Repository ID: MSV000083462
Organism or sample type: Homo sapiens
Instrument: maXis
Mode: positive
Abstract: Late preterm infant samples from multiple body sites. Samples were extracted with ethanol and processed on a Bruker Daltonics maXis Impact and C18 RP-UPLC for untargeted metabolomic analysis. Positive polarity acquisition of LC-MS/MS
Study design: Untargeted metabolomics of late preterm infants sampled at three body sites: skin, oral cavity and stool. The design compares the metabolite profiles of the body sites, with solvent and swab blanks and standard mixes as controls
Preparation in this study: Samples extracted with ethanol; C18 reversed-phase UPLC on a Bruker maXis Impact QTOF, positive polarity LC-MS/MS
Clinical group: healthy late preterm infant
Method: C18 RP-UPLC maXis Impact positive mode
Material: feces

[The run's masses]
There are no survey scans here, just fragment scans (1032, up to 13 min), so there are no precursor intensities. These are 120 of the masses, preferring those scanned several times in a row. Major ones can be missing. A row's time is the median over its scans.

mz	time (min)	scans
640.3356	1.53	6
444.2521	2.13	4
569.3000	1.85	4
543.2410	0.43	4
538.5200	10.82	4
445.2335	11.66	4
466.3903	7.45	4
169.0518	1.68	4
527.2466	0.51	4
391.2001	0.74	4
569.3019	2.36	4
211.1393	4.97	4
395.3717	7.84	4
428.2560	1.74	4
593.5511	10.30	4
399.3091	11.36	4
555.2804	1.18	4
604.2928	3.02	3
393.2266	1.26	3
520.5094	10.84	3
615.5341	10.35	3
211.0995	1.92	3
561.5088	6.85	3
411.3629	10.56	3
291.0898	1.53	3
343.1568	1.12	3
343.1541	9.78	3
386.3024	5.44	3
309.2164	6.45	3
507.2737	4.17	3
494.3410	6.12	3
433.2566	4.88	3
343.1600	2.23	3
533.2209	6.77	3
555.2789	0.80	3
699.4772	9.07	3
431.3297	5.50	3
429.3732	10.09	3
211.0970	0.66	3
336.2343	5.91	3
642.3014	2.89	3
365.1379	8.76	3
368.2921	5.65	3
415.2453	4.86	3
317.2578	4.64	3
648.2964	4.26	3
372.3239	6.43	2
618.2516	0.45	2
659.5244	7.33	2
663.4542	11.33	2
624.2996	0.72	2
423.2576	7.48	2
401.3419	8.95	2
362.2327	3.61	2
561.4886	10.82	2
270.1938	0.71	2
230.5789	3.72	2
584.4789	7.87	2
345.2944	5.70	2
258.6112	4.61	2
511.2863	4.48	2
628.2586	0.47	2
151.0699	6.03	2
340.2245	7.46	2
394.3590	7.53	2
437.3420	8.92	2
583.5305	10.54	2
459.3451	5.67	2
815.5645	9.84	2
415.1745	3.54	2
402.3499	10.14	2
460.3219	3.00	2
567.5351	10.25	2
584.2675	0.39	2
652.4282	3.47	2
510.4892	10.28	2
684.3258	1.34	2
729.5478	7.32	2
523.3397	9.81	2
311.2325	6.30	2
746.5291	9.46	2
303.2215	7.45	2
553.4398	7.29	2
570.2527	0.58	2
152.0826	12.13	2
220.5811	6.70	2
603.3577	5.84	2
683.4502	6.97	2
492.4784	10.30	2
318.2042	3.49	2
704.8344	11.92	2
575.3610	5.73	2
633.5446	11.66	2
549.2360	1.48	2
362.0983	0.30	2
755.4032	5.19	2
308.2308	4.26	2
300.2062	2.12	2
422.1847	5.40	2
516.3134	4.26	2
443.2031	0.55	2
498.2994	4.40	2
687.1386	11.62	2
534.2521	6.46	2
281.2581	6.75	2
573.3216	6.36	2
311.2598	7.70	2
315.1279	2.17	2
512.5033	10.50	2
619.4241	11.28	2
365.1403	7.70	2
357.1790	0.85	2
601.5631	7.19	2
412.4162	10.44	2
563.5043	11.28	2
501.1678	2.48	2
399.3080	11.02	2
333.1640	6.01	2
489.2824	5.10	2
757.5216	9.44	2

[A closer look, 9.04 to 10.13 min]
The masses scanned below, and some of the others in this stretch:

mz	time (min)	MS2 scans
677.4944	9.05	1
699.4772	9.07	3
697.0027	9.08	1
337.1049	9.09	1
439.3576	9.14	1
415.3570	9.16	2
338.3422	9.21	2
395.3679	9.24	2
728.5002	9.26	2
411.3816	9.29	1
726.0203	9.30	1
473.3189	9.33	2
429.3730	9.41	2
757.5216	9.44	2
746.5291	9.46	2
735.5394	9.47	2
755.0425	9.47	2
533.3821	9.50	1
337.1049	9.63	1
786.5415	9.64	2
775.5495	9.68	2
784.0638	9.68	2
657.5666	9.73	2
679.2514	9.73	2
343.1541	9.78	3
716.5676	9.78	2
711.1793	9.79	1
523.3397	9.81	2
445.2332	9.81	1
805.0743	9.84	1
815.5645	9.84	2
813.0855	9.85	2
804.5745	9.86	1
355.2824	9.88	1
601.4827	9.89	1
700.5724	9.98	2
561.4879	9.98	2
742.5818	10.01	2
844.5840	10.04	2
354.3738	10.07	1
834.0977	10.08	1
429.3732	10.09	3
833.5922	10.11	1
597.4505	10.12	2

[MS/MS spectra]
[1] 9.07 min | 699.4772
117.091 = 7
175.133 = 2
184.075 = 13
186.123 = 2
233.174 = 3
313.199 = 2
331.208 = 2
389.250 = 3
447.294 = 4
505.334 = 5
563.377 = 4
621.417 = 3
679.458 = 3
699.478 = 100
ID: Tentatively the lipid PC 30:4 (C38H68NO8P, [M+H]+). What was isolated is the M+1 isotope of that ion. Confidence 0.51.

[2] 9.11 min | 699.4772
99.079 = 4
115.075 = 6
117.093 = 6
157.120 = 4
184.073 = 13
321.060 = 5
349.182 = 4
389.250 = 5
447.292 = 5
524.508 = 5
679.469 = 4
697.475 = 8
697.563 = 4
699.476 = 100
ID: Tentatively the lipid PC 30:4 (C38H68NO8P, [M+H]+). What was isolated is the M+1 isotope of that ion. Confidence 0.56.

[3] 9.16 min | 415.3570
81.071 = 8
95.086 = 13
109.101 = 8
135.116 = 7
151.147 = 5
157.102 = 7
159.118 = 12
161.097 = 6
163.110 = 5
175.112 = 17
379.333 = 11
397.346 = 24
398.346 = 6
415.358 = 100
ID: Likely formula C28H46O2 ([M+H]+, ion C28H47O2+). Confidence 0.81. Likely class: Steroids and steroid derivatives.
Fragment ions: 81.071 C6H9+ | 95.086 C7H11+ | 109.101 C8H13+ | 135.116 C10H15+ | 157.102 C12H13+ | 159.118 C12H15+ | 161.097 C11H13O+ | 163.110 C11H15O+ | 175.112 C12H15O+ | 379.333 C28H43+ loss of 2 H2O | 397.346 C28H45O+ loss of H2O | 415.358 C28H47O2+ precursor
Chance of each structure for C28H46O2 [M+H]+: CC(C)C(C)CCC(C)C1CCC2C3C(C=O)=C4CC(O)CCC4(C)C3CCC12C: 17% | 7-Ketocampesterol, CC(C)C(C)CCC(C)C1CCC2C3C(=O)C=C4CC(O)CCC4(C)C3CCC12C: 12% | CCC(CCCC1CCC2C3C(=O)C=C4CC(O)CCC4(C)C3CCC12C)C(C)C: 3% | other: 68%

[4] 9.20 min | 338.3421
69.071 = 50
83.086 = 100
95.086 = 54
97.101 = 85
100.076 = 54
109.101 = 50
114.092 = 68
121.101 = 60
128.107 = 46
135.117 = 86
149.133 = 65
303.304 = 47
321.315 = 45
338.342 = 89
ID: Likely formula C22H43NO ([M+H]+, ion C22H44NO+). Confidence 0.97. Likely class: Fatty Acyls.
Fragment ions: 69.071 C5H9+ | 83.086 C6H11+ | 95.086 C7H11+ | 97.101 C7H13+ | 100.076 C5H10NO+ | 109.101 C8H13+ | 114.092 C6H12NO+ | 121.101 C9H13+ | 128.107 C7H14NO+ | 135.117 C10H15+ | 149.133 C11H17+ | 303.304 C22H39+ loss of H2O + NH3 | 321.315 C22H41O+ loss of NH3 | 338.342 C22H44NO+ precursor

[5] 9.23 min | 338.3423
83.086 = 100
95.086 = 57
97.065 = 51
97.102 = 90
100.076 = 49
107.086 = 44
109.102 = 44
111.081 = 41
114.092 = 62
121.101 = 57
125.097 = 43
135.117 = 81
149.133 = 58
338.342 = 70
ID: Likely formula C22H43NO ([M+H]+, ion C22H44NO+). Confidence 0.97. Likely class: Fatty Acyls.
Fragment ions: 83.086 C6H11+ | 95.086 C7H11+ | 97.065 C6H9O+ | 97.102 C7H13+ | 100.076 C5H10NO+ | 107.086 C8H11+ | 109.102 C8H13+ | 111.081 C7H11O+ | 114.092 C6H12NO+ | 121.101 C9H13+ | 125.097 C8H13O+ | 135.117 C10H15+ | 149.133 C11H17+ | 338.342 C22H44NO+ precursor

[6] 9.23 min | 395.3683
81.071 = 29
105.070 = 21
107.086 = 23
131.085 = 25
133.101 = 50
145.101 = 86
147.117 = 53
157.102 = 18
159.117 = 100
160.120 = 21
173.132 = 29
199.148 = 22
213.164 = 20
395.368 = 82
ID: Tentative composition C29H47+. Confidence 0.88. Likely class: Steroids and steroid derivatives.
Fragment ions: 81.071 C6H9+ | 105.070 C8H9+ | 107.086 C8H11+ | 131.085 C10H11+ | 133.101 C10H13+ | 145.101 C11H13+ | 147.117 C11H15+ | 157.102 C12H13+ | 159.117 C12H15+ | 173.132 C13H17+ | 199.148 C15H19+ loss of C14H28 | 213.164 C16H21+ loss of C13H26 | 395.368 C29H47+ precursor
Chance of each structure: Ikshusterol, CCC(CCC(C)C1CCC2C3C(O)C=C4CC(O)CCC4(C)C3CCC12C)C(C)C as [M+H-2H2O]+: 19% | Stigmast-4-ene-3,6-diol, CCC(CCC(C)C1CCC2C3CC(O)C4=CC(O)CCC4(C)C3CCC12C)C(C)C as [M+H-2H2O]+: 4% | CCC(CCC(C)C1CCC2C3C=CC4=CC=CCC4(C)C3CCC12C)C(C)C as [M+H]+: 4% | other: 73%

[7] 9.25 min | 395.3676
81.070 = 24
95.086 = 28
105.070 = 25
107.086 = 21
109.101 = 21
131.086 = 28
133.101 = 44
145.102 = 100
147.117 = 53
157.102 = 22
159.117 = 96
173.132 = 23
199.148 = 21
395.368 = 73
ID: Tentative composition C29H47+. Confidence 0.88. Likely class: Steroids and steroid derivatives.
Fragment ions: 81.070 C6H9+ | 95.086 C7H11+ | 105.070 C8H9+ | 107.086 C8H11+ | 109.101 C8H13+ | 131.086 C10H11+ | 133.101 C10H13+ | 145.102 C11H13+ | 147.117 C11H15+ | 157.102 C12H13+ | 159.117 C12H15+ | 173.132 C13H17+ | 199.148 C15H19+ loss of C14H28 | 395.368 C29H47+ precursor
Chance of each structure: Ikshusterol, CCC(CCC(C)C1CCC2C3C(O)C=C4CC(O)CCC4(C)C3CCC12C)C(C)C as [M+H-2H2O]+: 19% | Stigmast-4-ene-3,6-diol, CCC(CCC(C)C1CCC2C3CC(O)C4=CC(O)CCC4(C)C3CCC12C)C(C)C as [M+H-2H2O]+: 4% | CCC(CCC(C)C1CCC2C3C=CC4=CC=CCC4(C)C3CCC12C)C(C)C as [M+H]+: 4% | other: 73%

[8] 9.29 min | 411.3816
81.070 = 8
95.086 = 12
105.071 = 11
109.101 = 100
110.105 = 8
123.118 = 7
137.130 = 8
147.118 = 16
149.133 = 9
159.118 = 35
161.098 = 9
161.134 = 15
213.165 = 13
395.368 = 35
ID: Likely formula C26H50O3 ([M+H]+, ion C26H51O3+). A better scan would help confirm this. Confidence 0.85.
Fragment ions: 81.070 C6H9+ | 95.086 C7H11+ | 105.071 C8H9+ | 109.101 C8H13+ | 123.118 C9H15+ | 147.118 C11H15+ | 149.133 C11H17+ | 159.118 C12H15+ | 161.134 C12H17+

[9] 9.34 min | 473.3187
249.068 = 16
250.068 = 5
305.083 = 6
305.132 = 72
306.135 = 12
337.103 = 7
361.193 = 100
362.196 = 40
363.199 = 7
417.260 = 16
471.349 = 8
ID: Likely formula C29H45O3P ([M+H]+, ion C29H46O3P+). Confidence 0.94. Likely class: Benzene and substituted derivatives.
Fragment ions: 305.132 C17H22O3P+ loss of C12H24 | 361.193 C21H30O3P+ loss of C8H16 | 417.260 C25H38O3P+ loss of C4H8
Chance of each structure for C29H45O3P [M+H]+: CC(C)(C)c1ccc(OP(C)(=O)Oc2ccc(C(C)(C)C)cc2C(C)(C)C)c(C(C)(C)C)c1: 25% | bis(2,4-ditert-butylphenyl) methyl phosphite, COP(Oc1ccc(C(C)(C)C)cc1C(C)(C)C)Oc1ccc(C(C)(C)C)cc1C(C)(C)C: 14% | Cc1cc(C(C)(C)C)c(OP(O)Oc2ccc(C(C)(C)C)cc2C(C)(C)C)c(C(C)(C)C)c1: 11% | other: 50%

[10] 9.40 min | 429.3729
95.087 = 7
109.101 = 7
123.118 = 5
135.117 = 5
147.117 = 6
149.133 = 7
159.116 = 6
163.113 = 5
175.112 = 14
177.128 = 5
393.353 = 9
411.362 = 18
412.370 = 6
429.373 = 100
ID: Tentatively CCC(CCC(C)C1CCC2C3C(=O)C=C4CC(O)CCC4(C)C3CCC12C)C(C)C or a related isomer (C29H48O2, [M+H]+). Confidence 0.51. Likely class: Steroids and steroid derivatives.
Fragment ions: 95.087 C7H11+ | 109.101 C8H13+ | 123.118 C9H15+ | 135.117 C10H15+ | 147.117 C11H15+ | 149.133 C11H17+ | 159.116 C12H15+ | 163.113 C11H15O+ | 175.112 C12H15O+ | 177.128 C12H17O+ | 393.353 C29H45+ loss of 2 H2O | 411.362 C29H47O+ loss of H2O | 429.373 C29H49O2+ precursor
Chance of each structure for C29H48O2 [M+H]+: CCC(CCC(C)C1CCC2C3C(=O)C=C4CC(O)CCC4(C)C3CCC12C)C(C)C: 35% | CCC(CCC(C)C1CCC2C3C(C=O)=C4CC(O)CCC4(C)C3CCC12C)C(C)C: 7% | Stigmastane-3,6-dione, CCC(CCC(C)C1CCC2C3CC(=O)C4CC(=O)CCC4(C)C3CCC12C)C(C)C: 5% | other: 53%

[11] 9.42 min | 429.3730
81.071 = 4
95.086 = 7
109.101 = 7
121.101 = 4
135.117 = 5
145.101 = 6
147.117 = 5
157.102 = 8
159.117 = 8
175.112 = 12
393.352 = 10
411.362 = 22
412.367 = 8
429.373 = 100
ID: Tentatively CCC(CCC(C)C1CCC2C3C(=O)C=C4CC(O)CCC4(C)C3CCC12C)C(C)C or a related isomer (C29H48O2, [M+H]+). Confidence 0.51. Likely class: Steroids and steroid derivatives.
Fragment ions: 81.071 C6H9+ | 95.086 C7H11+ | 109.101 C8H13+ | 121.101 C9H13+ | 135.117 C10H15+ | 145.101 C11H13+ | 147.117 C11H15+ | 157.102 C12H13+ | 159.117 C12H15+ | 175.112 C12H15O+ | 393.352 C29H45+ loss of 2 H2O | 411.362 C29H47O+ loss of H2O | 429.373 C29H49O2+ precursor
Chance of each structure for C29H48O2 [M+H]+: CCC(CCC(C)C1CCC2C3C(=O)C=C4CC(O)CCC4(C)C3CCC12C)C(C)C: 24% | 6alpha-hydroxystigmast-4-en-3-one, CCC(CCC(C)C1CCC2C3CC(O)C4=CC(=O)CCC4(C)C3CCC12C)C(C)C: 10% | CCC(CCC(C)C1CCC2C3C(C=O)=C4CC(O)CCC4(C)C3CCC12C)C(C)C: 5% | other: 61%

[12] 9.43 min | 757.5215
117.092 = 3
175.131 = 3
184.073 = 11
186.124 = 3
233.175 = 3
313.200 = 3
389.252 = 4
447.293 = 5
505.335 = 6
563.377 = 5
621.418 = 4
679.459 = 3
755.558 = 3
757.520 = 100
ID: Tentative composition C42H75N2NaO6P+. This ion alone may not settle the call. Confidence 0.84.
Fragment ions: 117.092 C6H13O2+ | 175.131 C9H19O3+ | 186.124 C11H17NNa+ | 757.520 C42H75N2NaO6P+ precursor

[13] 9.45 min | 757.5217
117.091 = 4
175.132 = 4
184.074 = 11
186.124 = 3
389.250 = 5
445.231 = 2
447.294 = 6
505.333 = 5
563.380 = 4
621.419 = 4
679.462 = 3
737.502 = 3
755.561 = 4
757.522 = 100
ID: Tentative composition C42H75N2NaO6P+. This ion alone may not settle the call. Confidence 0.87.
Fragment ions: 117.091 C6H13O2+ | 175.132 C9H19O3+ | 186.124 C11H17NNa+ | 447.294 C20H45N2NaO5P+ | 757.522 C42H75N2NaO6P+ precursor

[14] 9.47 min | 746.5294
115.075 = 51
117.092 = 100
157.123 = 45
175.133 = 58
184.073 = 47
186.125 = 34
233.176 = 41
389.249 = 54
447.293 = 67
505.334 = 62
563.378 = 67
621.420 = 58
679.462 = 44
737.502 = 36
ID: Tentative formulas, best first: C40H77NO9P+ 0.20. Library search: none.

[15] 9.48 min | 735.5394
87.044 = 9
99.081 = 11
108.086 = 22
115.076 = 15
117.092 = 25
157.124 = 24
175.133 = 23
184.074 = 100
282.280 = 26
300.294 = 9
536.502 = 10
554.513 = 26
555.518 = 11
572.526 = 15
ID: Composition C42H76N2O6P+; not identified further. Confidence 0.90.
Fragment ions: 87.044 C4H7O2+ | 99.081 C6H11O+ | 115.076 C6H11O2+ | 117.092 C6H13O2+ | 157.124 C9H17O2+ | 175.133 C9H19O3+ | 282.280 C18H36NO+

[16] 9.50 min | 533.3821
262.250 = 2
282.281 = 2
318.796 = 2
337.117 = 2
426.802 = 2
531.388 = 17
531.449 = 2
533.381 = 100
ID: Tentative composition C30H54NaO6+. This ion alone may not settle the call.

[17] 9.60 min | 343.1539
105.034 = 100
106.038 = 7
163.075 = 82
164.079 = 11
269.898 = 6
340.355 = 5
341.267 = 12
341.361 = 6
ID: Tentatively Di(propylene glycol) dibenzoate, CC(COCC(C)OC(=O)c1ccccc1)OC(=O)c1ccccc1 (C20H22O5, [M+H]+). Confidence 0.60. Likely class: Benzene and substituted derivatives.
Fragment ions: 105.034 C7H5O+ | 163.075 C10H11O2+ loss of C10H12O3
Chance of each structure for C20H22O5 [M+H]+: Di(propylene glycol) dibenzoate, CC(COCC(C)OC(=O)c1ccccc1)OC(=O)c1ccccc1: 60% | 2-(2-benzoyloxypropoxy)propyl benzoate, CC(COC(=O)c1ccccc1)OCC(C)OC(=O)c1ccccc1: 11% | 3-(3-benzoyloxypropoxy)propyl benzoate, O=C(OCCCOCCCOC(=O)c1ccccc1)c1ccccc1: 10% | 2-(1-benzoyloxypropan-2-yloxy)propyl benzoate, CC(COC(=O)c1ccccc1)OC(C)COC(=O)c1ccccc1: 9% | other: 10%

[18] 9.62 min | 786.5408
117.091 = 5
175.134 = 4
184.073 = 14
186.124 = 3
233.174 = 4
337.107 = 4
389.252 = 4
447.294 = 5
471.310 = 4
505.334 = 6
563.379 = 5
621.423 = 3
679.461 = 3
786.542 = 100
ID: Tentative composition C44H78NNaO7P+. This ion alone may not settle the call. Confidence 0.80.
Fragment ions: 117.091 C6H13O2+ | 175.134 C9H19O3+ | 186.124 C11H17NNa+ | 233.174 C12H25O4+ | 786.542 C44H78NNaO7P+ precursor

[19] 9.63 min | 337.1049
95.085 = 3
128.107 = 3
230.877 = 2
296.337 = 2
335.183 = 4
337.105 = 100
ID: Tentative composition C18H18NaO5+. A better scan would help confirm this.

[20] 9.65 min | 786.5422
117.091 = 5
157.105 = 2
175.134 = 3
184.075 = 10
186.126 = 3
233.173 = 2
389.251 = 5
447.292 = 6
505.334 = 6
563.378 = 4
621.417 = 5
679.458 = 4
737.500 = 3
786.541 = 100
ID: Tentative composition C44H78NNaO7P+. This ion alone may not settle the call. Confidence 0.77.
Fragment ions: 117.091 C6H13O2+ | 175.134 C9H19O3+ | 186.126 C11H17NNa+ | 233.173 C12H25O4+ | 786.541 C44H78NNaO7P+ precursor

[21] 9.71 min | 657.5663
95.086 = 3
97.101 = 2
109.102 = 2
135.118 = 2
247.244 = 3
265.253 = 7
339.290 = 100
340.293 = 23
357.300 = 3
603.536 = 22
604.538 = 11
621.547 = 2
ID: Tentative composition C39H77O7+.
Fragment ions: 265.253 C18H33O+ | 339.290 C21H39O3+ | 603.536 C39H71O4+ loss of 3 H2O

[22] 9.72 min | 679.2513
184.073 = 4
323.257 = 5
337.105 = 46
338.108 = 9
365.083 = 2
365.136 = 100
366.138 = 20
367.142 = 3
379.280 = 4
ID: Tentative formulas, best first: C33H44O13P+ 0.16. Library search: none.

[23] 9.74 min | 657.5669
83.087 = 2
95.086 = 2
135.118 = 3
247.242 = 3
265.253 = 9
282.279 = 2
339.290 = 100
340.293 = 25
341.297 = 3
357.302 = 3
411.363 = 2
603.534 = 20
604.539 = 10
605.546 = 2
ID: Tentative composition C39H77O7+.
Fragment ions: 265.253 C18H33O+ | 339.290 C21H39O3+ | 603.534 C39H71O4+ loss of 3 H2O

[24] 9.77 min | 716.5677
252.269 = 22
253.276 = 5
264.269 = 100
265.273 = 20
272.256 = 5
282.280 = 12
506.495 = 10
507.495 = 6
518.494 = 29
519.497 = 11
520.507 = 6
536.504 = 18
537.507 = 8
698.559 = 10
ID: Level 3: C40H77NO9 | [M+H]+ | HexCer 34:1;O3 or isomer. Compound class: hexosylceramide.
Fragment ions: 252.269 C17H34N+ | 264.269 C18H34N+ | 272.256 C16H34NO2+ | 282.280 C18H36NO+ | 506.495 C33H64NO2+ | 520.507 C34H66NO2+ loss of C6H12O7 | 536.504 C34H66NO3+ loss of C6H12O6 | 698.559 C40H76NO8+ loss of H2O

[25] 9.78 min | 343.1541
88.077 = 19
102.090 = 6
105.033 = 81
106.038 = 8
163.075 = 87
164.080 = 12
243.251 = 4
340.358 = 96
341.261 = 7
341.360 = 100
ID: Composition C20H23O5+; not identified further. Much of the strong signal is not assigned to this ion.

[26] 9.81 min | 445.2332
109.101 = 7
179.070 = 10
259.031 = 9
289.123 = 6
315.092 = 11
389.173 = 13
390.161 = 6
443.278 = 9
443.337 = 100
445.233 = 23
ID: Composition C20H39NaO7P+; not identified further. This ion alone may not settle the call. Much of the strong signal is not assigned to this ion.

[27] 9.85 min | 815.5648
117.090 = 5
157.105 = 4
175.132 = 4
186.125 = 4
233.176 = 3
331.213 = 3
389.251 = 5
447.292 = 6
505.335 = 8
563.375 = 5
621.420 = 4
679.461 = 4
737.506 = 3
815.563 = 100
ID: Tentative composition C46H81NaO8P+. This ion alone may not settle the call. Confidence 0.67.
Fragment ions: 117.090 C6H13O2+ | 175.132 C9H19O3+ | 233.176 C12H25O4+ | 737.506 C40H75NaO8P+ loss of C6H6 | 815.563 C46H81NaO8P+ precursor

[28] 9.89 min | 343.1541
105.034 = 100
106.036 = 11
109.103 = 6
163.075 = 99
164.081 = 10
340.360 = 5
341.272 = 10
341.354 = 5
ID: Tentatively Di(propylene glycol) dibenzoate, CC(COCC(C)OC(=O)c1ccccc1)OC(=O)c1ccccc1 (C20H22O5, [M+H]+). Confidence 0.60. Likely class: Benzene and substituted derivatives.
Fragment ions: 105.034 C7H5O+ | 109.103 C8H13+ | 163.075 C10H11O2+ loss of C10H12O3
Chance of each structure for C20H22O5 [M+H]+: Di(propylene glycol) dibenzoate, CC(COCC(C)OC(=O)c1ccccc1)OC(=O)c1ccccc1: 60% | 2-(2-benzoyloxypropoxy)propyl benzoate, CC(COC(=O)c1ccccc1)OCC(C)OC(=O)c1ccccc1: 11% | 3-(3-benzoyloxypropoxy)propyl benzoate, O=C(OCCCOCCCOC(=O)c1ccccc1)c1ccccc1: 10% | 2-(1-benzoyloxypropan-2-yloxy)propyl benzoate, CC(COC(=O)c1ccccc1)OC(C)COC(=O)c1ccccc1: 9% | other: 10%

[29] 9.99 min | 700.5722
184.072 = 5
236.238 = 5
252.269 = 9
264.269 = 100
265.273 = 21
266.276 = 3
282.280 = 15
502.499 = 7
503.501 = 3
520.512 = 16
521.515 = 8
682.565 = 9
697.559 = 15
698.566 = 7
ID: The fragments point to hexosylceramide: HexCer 18:1;O2/16:0, C40H77NO8, [M+H]+.
Fragment ions: 236.238 C16H30N+ | 252.269 C17H34N+ | 264.269 C18H34N+ | 282.280 C18H36NO+ | 502.499 C34H64NO+ loss of C6H14O7 | 520.512 C34H66NO2+ loss of C6H12O6 | 682.565 C40H76NO7+ loss of H2O

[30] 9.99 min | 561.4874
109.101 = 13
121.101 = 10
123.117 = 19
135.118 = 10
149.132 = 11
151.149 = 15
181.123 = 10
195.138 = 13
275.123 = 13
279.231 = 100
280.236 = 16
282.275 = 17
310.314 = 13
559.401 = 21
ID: Composition C36H65O4+; not identified further. Confidence 0.94. Likely class: Fatty Acyls.
Fragment ions: 109.101 C8H13+ | 121.101 C9H13+ | 123.117 C9H15+ | 135.118 C10H15+ | 149.132 C11H17+ | 151.149 C11H19+ | 181.123 C11H17O2+ | 195.138 C12H19O2+ | 279.231 C18H31O2+

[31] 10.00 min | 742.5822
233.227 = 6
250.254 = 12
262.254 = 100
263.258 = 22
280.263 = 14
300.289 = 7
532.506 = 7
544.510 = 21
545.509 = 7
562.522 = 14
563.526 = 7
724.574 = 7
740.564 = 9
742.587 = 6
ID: Likely formula C42H79NO9 ([M+H]+, ion C42H80NO9+). Confidence 0.97. Likely class: Sphingolipids.
Fragment ions: 233.227 C17H29+ | 250.254 C17H32N+ | 262.254 C18H32N+ | 280.263 C18H34NO+ | 300.289 C18H38NO2+ | 532.506 C35H66NO2+ | 544.510 C36H66NO2+ loss of C6H14O7 | 562.522 C36H68NO3+ loss of C6H12O6 | 724.574 C42H78NO8+ loss of H2O | 742.587 C42H80NO9+ precursor

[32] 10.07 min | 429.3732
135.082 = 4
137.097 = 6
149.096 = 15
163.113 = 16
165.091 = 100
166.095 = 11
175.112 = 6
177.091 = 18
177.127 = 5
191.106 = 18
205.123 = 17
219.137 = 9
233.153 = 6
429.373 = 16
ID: Composition C29H49O2+; not identified further. Confidence 0.99. Likely class: Prenol lipids.
Fragment ions: 135.082 C9H11O+ | 137.097 C9H13O+ | 149.096 C10H13O+ | 163.113 C11H15O+ | 165.091 C10H13O2+ | 175.112 C12H15O+ | 177.091 C11H13O2+ | 177.127 C12H17O+ | 191.106 C12H15O2+ | 205.123 C13H17O2+ | 219.137 C14H19O2+ | 233.153 C15H21O2+ loss of C14H28 | 429.373 C29H49O2+ precursor
Chance of each structure: Cc1c(C)c2c(c(C)c1O)C=CC(C)(CCCC(C)CCCC(C)CCCC(C)C)O2 as [M+H]+: 12% | Tocopherylquinone, CC1=C(C)C(=O)C(CCC(C)(O)CCCC(C)CCCC(C)CCCC(C)C)=C(C)C1=O as [M+H-H2O]+: 9% | Cc1c(C)c2c(c(C)c1O)CCC(C)(CCCC(C)CCCC(C)CCCC(C)(C)O)O2 as [M+H-H2O]+: 4% | 13-hydroxy-alpha-tocopherol, Cc1c(C)c2c(c(C)c1O)CCC(C)(CCCC(C)CCCC(C)CCCC(C)CO)O2 as [M+H-H2O]+: 3% | other: 72%

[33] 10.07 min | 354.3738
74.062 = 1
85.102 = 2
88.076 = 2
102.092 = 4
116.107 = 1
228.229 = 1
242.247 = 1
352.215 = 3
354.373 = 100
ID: Likely formula C23H47NO ([M+H]+, ion C23H48NO+). Confidence 0.92. Likely class: Fatty Acyls.
Fragment ions: 85.102 C6H13+ | 88.076 C4H10NO+ | 102.092 C5H12NO+ | 116.107 C6H14NO+ | 242.247 C15H32NO+ loss of C8H16 | 354.373 C23H48NO+ precursor
Chance of each structure for C23H47NO [M+H]+: N-methyldocosanamide, CCCCCCCCCCCCCCCCCCCCCC(=O)NC: 10% | N,N-dimethylhenicosanamide, CCCCCCCCCCCCCCCCCCCCC(=O)N(C)C: 5% | tricosanamide, CCCCCCCCCCCCCCCCCCCCCCC(N)=O: 4% | other: 81%

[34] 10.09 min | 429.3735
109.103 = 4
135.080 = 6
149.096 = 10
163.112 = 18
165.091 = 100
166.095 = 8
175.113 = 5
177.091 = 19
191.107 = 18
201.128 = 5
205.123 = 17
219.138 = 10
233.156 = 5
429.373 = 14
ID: Composition C29H49O2+; not identified further. Confidence 0.99. Likely class: Prenol lipids.
Fragment ions: 109.103 C8H13+ | 135.080 C9H11O+ | 149.096 C10H13O+ | 163.112 C11H15O+ | 165.091 C10H13O2+ | 175.113 C12H15O+ | 177.091 C11H13O2+ | 191.107 C12H15O2+ | 201.128 C14H17O+ | 205.123 C13H17O2+ | 219.138 C14H19O2+ | 233.156 C15H21O2+ loss of C14H28 | 429.373 C29H49O2+ precursor
Chance of each structure: Cc1c(C)c2c(c(C)c1O)C=CC(C)(CCCC(C)CCCC(C)CCCC(C)C)O2 as [M+H]+: 12% | Tocopherylquinone, CC1=C(C)C(=O)C(CCC(C)(O)CCCC(C)CCCC(C)CCCC(C)C)=C(C)C1=O as [M+H-H2O]+: 9% | Cc1c(C)c2c(c(C)c1O)CCC(C)(CCCC(C)CCCC(C)CCCC(C)(C)O)O2 as [M+H-H2O]+: 4% | 13-hydroxy-alpha-tocopherol, Cc1c(C)c2c(c(C)c1O)CCC(C)(CCCC(C)CCCC(C)CCCC(C)CO)O2 as [M+H-H2O]+: 3% | other: 72%

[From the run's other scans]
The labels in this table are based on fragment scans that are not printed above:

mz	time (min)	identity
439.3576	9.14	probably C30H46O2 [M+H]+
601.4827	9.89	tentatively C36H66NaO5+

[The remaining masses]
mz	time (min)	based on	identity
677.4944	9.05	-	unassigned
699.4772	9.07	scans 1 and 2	perhaps an isotope peak of C38H69NO8P+
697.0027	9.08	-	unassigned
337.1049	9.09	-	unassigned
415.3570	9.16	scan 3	probably C28H46O2 [M+H]+
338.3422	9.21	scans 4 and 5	probably C22H43NO [M+H]+
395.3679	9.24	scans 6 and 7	tentatively C29H47+
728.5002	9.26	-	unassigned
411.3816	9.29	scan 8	probably C26H50O3 [M+H]+
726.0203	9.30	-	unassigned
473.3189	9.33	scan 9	probably C29H45O3P [M+H]+
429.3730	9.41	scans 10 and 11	tentatively CCC(CCC(C)C1CCC2C3C(=O)C=C4CC(O)CCC4(C)C3CCC12C)C(C)C or an isomer, C29H48O2 [M+H]+
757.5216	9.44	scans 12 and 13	tentatively C42H75N2NaO6P+
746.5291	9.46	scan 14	unassigned
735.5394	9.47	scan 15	C42H76N2O6P+
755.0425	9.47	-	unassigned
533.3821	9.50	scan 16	tentatively C30H54NaO6+
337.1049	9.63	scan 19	tentatively C18H18NaO5+
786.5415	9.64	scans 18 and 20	tentatively C44H78NNaO7P+
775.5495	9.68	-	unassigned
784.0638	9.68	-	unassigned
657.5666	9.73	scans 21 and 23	tentatively C39H77O7+
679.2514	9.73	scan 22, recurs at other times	unassigned (perhaps background, or a peak's tail)
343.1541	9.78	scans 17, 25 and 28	tentatively Di(propylene glycol) dibenzoate, C20H22O5 [M+H]+, usually a lab contaminant
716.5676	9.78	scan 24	tentatively HexCer 34:1;O3 or an isomer, C40H77NO9 [M+H]+
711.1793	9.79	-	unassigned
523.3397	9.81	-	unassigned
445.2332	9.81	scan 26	probably C20H39NaO7P+ (the spectrum may be mixed)
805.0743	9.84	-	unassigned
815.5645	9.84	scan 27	tentatively C46H81NaO8P+
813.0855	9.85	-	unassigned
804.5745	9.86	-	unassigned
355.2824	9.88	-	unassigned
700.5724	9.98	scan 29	HexCer 18:1;O2/16:0, C40H77NO8 [M+H]+
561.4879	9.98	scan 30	C36H65O4+
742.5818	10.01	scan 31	probably C42H79NO9 [M+H]+
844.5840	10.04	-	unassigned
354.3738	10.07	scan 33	probably C23H47NO [M+H]+
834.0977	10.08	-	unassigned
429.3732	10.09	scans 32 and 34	C29H49O2+
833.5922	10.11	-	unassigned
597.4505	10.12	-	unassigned